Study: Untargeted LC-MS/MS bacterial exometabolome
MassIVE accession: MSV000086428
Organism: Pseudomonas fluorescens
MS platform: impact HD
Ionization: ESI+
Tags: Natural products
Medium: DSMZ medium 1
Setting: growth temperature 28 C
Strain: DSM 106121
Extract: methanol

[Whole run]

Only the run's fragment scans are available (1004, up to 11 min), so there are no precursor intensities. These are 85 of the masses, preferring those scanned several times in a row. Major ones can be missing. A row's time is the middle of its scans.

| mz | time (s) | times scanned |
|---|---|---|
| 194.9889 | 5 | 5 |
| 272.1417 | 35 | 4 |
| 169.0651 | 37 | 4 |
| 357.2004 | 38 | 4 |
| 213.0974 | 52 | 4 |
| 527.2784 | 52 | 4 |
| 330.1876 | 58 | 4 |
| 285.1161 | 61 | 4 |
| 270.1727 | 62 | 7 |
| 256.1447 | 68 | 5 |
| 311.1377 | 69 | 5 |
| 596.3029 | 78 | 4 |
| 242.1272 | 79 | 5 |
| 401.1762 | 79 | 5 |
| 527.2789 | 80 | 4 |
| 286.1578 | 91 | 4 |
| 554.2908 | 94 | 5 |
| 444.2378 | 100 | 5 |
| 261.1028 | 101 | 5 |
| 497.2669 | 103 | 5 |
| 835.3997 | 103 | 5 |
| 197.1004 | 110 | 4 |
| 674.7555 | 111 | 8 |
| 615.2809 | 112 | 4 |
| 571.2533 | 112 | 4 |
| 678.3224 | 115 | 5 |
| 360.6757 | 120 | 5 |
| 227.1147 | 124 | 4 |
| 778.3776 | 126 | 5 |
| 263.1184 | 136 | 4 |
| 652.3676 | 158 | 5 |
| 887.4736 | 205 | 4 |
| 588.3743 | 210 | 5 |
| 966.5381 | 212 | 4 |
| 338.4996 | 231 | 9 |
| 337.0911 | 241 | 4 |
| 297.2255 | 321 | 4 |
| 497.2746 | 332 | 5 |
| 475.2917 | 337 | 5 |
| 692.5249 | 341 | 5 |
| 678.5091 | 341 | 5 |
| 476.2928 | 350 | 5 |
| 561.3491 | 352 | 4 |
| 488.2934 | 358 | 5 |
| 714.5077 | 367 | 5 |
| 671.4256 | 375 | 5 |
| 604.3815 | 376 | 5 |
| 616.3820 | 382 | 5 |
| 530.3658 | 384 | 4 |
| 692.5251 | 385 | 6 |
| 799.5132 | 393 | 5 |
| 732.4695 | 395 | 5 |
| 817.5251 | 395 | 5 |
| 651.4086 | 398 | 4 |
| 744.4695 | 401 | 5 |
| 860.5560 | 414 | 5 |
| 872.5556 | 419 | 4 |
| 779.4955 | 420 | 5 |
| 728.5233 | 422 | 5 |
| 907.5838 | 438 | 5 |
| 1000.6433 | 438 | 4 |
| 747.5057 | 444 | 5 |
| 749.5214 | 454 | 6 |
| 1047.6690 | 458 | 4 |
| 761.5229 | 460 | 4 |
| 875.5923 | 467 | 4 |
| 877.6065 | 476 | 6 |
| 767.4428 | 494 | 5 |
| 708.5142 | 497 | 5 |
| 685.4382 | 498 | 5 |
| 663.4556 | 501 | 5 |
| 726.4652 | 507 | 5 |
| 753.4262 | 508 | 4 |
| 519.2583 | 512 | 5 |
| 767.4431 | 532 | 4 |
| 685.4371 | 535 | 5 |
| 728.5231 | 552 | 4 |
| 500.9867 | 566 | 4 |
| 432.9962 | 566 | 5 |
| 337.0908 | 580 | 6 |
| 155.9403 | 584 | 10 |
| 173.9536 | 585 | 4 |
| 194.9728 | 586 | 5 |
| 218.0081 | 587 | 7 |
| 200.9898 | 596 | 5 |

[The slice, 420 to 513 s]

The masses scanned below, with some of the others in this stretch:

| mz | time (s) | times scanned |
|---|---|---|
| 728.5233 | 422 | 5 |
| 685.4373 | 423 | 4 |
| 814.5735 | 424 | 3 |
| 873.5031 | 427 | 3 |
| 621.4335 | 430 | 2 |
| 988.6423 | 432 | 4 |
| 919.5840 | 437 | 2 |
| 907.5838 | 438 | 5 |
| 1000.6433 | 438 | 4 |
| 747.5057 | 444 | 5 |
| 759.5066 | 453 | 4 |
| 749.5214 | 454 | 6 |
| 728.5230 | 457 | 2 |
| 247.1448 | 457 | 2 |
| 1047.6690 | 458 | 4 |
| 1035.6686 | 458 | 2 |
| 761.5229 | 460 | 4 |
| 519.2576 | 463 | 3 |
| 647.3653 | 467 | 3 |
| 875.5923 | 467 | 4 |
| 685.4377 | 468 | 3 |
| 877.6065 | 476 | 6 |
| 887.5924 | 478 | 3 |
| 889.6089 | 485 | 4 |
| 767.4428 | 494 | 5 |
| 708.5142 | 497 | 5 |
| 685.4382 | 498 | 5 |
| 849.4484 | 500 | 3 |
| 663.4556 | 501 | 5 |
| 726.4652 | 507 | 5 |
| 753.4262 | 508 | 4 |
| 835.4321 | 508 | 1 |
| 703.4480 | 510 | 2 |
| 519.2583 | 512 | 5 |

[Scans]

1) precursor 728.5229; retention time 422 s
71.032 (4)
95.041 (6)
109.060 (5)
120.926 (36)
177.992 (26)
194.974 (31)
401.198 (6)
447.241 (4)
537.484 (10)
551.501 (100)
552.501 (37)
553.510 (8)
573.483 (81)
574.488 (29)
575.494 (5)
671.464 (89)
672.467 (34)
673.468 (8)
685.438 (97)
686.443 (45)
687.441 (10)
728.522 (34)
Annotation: Ion C38H76NNaO8P+, likely [M+Na]+ of C38H76NO8P; structure open. This ion alone may not settle the call.
Peak assignments:
  728.522 = C38H76NNaO8P+ (precursor)
  671.464 = C35H69NaO8P+ loss of C3H7N

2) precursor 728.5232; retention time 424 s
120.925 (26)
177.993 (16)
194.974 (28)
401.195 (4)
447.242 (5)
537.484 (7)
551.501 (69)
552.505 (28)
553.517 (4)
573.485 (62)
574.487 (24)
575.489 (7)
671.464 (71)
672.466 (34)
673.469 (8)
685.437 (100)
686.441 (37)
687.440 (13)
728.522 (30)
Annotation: Ion C38H76NNaO8P+, likely [M+Na]+ of C38H76NO8P; structure open. This ion alone may not settle the call.
Peak assignments:
  728.522 = C38H76NNaO8P+ (precursor)
  671.464 = C35H69NaO8P+ loss of C3H7N
  553.517 = C35H69O4+

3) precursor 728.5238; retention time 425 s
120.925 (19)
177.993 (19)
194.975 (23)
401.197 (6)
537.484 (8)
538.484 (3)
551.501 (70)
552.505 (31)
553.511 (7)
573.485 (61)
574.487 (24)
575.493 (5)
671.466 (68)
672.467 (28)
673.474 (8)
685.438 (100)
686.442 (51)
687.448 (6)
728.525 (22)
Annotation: Ion formula probably C38H76NNaO8P+. This ion alone may not settle the call.
Peak assignments:
  728.525 = C38H76NNaO8P+ (precursor)
  673.474 = C35H71NaO8P+ loss of C3H5N
  671.466 = C35H69NaO8P+ loss of C3H7N

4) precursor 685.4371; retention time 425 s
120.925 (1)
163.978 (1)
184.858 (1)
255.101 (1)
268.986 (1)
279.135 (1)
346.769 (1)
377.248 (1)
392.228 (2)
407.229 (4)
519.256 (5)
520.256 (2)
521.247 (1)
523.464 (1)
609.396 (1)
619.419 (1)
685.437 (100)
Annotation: Ion formula probably C42H63NaO4P+. This ion alone may not settle the call.

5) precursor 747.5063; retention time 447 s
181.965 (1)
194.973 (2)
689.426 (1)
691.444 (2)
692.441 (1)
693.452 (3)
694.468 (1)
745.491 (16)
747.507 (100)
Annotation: Formula candidates: C41H72NaO10+, score 0.10. Mass differences fit C4H8 to 691.444.

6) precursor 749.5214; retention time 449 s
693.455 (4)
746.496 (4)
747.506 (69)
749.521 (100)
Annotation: Formula candidates: C43H73O10+, score 0.29.

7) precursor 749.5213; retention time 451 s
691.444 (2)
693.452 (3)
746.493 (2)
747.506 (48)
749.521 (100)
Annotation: Formula candidates: C41H74NaO10+, score 0.17.

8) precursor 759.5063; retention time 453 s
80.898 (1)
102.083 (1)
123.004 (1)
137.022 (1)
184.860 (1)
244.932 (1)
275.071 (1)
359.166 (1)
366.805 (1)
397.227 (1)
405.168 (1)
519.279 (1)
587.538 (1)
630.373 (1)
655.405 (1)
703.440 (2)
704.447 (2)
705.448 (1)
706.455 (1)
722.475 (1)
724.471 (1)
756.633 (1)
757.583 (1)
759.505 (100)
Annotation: Mass differences fit H2O + NH3 to 724.471, C4H8 to 703.440.

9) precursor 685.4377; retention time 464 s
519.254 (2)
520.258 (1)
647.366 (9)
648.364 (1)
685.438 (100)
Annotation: Ion formula probably C42H63NaO4P+. This ion alone may not settle the call.

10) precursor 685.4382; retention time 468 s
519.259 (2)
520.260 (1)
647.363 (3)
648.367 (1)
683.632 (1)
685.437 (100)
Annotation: Ion formula probably C42H63NaO4P+. This ion alone may not settle the call.

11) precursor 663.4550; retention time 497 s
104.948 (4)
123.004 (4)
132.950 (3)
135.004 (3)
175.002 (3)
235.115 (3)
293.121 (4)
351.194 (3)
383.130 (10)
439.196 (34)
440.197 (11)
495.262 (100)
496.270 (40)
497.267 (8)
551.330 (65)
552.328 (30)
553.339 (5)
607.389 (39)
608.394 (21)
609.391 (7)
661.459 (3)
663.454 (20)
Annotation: Likely Tris(2,4-di-tert-butylphenyl)phosphate, CC(C)(C)c1ccc(OP(=O)(Oc2ccc(C(C)(C)C)cc2C(C)(C)C)Oc2ccc(C(C)(C)C)cc2C(C)(C)C)c(C(C)(C)C)c1 (C42H63O4P, [M+H]+). Class: Organic phosphoric acids and derivatives.
Structure candidates for C42H63O4P [M+H]+, most likely first:
  83% Tris(2,4-di-tert-butylphenyl)phosphate, CC(C)(C)c1ccc(OP(=O)(Oc2ccc(C(C)(C)C)cc2C(C)(C)C)Oc2ccc(C(C)(C)C)cc2C(C)(C)C)c(C(C)(C)C)c1
  17% other
Peak assignments:
  663.454 = C42H64O4P+ (precursor)
  607.389 = C38H56O4P+ loss of C4H8
  553.339 = C34H50O4P+
  551.330 = C34H48O4P+
  495.262 = C30H40O4P+

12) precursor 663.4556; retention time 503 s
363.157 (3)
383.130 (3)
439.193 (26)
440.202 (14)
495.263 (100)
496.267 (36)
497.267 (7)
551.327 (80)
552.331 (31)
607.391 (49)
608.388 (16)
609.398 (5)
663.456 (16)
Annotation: Likely Tris(2,4-di-tert-butylphenyl)phosphate, CC(C)(C)c1ccc(OP(=O)(Oc2ccc(C(C)(C)C)cc2C(C)(C)C)Oc2ccc(C(C)(C)C)cc2C(C)(C)C)c(C(C)(C)C)c1 (C42H63O4P, [M+H]+). Class: Organic phosphoric acids and derivatives.
Structure candidates for C42H63O4P [M+H]+, most likely first:
  84% Tris(2,4-di-tert-butylphenyl)phosphate, CC(C)(C)c1ccc(OP(=O)(Oc2ccc(C(C)(C)C)cc2C(C)(C)C)Oc2ccc(C(C)(C)C)cc2C(C)(C)C)c(C(C)(C)C)c1
  16% other
Peak assignments:
  663.456 = C42H64O4P+ (precursor)
  607.391 = C38H56O4P+ loss of C4H8
  551.327 = C34H48O4P+
  495.263 = C30H40O4P+

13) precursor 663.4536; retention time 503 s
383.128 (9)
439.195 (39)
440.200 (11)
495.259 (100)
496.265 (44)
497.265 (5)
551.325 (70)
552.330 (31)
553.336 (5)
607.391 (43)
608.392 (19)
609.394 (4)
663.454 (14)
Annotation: Ion formula probably C42H64O4P+. This ion alone may not settle the call. Much of the strong signal is not assigned to this ion.

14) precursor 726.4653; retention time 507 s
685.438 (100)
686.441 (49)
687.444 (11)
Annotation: Formula candidates: C35H68NO14+, score 0.09.

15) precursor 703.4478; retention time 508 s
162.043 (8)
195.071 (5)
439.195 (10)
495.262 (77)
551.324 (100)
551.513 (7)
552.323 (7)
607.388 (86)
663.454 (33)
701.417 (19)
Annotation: Ion formula probably C42H65NaO5P+.
Peak assignments:
  551.324 = C32H49NaO4P+

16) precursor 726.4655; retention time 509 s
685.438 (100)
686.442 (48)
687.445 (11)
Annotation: Formula candidates: C35H68NO14+, score 0.09.

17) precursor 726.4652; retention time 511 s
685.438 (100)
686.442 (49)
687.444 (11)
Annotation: Formula candidates: C35H68NO14+, score 0.09.

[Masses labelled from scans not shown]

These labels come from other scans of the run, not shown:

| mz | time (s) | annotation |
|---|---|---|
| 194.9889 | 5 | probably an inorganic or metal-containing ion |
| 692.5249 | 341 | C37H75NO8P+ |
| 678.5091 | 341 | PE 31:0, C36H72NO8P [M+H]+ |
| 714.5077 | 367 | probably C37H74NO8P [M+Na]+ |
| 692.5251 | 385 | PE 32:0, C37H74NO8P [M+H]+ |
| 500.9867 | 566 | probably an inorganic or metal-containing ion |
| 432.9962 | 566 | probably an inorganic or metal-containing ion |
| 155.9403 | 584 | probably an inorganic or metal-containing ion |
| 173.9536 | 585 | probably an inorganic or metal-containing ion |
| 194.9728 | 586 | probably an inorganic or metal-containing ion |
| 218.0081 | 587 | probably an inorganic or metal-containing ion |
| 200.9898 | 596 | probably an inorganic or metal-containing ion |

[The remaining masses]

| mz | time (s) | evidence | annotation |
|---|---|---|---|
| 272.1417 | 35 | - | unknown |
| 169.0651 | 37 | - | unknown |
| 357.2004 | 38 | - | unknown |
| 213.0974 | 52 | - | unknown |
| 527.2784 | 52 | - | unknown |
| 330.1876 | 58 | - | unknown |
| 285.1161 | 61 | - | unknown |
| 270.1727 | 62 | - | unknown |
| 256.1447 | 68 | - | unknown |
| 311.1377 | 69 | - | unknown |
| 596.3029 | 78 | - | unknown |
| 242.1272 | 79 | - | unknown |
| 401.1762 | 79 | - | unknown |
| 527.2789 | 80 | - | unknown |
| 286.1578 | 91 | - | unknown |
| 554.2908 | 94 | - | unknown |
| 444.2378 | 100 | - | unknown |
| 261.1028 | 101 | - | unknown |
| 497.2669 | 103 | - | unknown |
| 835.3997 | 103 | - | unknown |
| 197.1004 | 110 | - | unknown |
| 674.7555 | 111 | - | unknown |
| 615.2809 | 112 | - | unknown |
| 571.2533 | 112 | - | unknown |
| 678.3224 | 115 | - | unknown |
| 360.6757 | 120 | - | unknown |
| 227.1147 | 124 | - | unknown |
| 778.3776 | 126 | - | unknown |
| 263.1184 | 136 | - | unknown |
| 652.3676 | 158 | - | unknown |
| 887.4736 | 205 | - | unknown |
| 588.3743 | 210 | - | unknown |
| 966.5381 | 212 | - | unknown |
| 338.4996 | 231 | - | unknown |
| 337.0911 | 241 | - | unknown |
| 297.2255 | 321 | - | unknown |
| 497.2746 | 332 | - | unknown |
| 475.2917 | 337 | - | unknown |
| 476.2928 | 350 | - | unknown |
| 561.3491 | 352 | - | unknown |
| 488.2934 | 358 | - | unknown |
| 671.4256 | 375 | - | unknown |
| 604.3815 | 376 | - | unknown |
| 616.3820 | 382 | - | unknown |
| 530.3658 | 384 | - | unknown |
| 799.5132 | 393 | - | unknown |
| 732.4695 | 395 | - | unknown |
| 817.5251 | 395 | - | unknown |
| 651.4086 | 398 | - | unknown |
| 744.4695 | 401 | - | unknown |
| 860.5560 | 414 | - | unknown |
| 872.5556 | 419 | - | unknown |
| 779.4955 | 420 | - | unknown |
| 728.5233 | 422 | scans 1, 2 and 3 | probably C38H76NO8P [M+Na]+ |
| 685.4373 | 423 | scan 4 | tentatively C42H63NaO4P+ |
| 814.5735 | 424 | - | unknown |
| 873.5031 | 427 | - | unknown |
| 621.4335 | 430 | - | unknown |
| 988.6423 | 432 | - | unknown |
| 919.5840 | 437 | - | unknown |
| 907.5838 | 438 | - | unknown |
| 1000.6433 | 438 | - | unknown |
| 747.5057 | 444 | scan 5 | unknown |
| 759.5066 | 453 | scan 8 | unknown |
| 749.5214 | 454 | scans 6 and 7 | unknown |
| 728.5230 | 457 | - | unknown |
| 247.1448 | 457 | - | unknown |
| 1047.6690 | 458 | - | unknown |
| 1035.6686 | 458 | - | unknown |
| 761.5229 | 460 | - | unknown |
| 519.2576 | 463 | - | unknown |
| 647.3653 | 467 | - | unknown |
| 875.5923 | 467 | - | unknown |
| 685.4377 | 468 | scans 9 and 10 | tentatively C42H63NaO4P+ |
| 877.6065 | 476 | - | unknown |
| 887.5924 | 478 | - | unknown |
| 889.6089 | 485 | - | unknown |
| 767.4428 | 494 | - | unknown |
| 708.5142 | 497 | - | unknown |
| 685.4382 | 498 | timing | probably [M+Na]+ of the molecule that gives 663.4556 (likely Tris(2,4-di-tert-butylphenyl)phosphate), usually a lab contaminant |
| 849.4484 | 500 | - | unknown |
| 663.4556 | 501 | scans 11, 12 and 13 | likely Tris(2,4-di-tert-butylphenyl)phosphate, C42H63O4P [M+H]+, usually a lab contaminant |
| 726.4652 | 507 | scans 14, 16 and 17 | unknown |
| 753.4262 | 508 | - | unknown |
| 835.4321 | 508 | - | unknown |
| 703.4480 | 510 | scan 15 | tentatively C42H65NaO5P+ |
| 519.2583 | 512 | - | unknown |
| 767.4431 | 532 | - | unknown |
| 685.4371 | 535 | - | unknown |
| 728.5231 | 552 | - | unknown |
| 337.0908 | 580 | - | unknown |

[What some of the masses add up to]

- At 501 s, 2 masses probably come from one molecule, likely Tris(2,4-di-tert-butylphenyl)phosphate (C42H63O4P), usually a lab contaminant: 663.4556 [M+H]+ and 685.4382 [M+Na]+.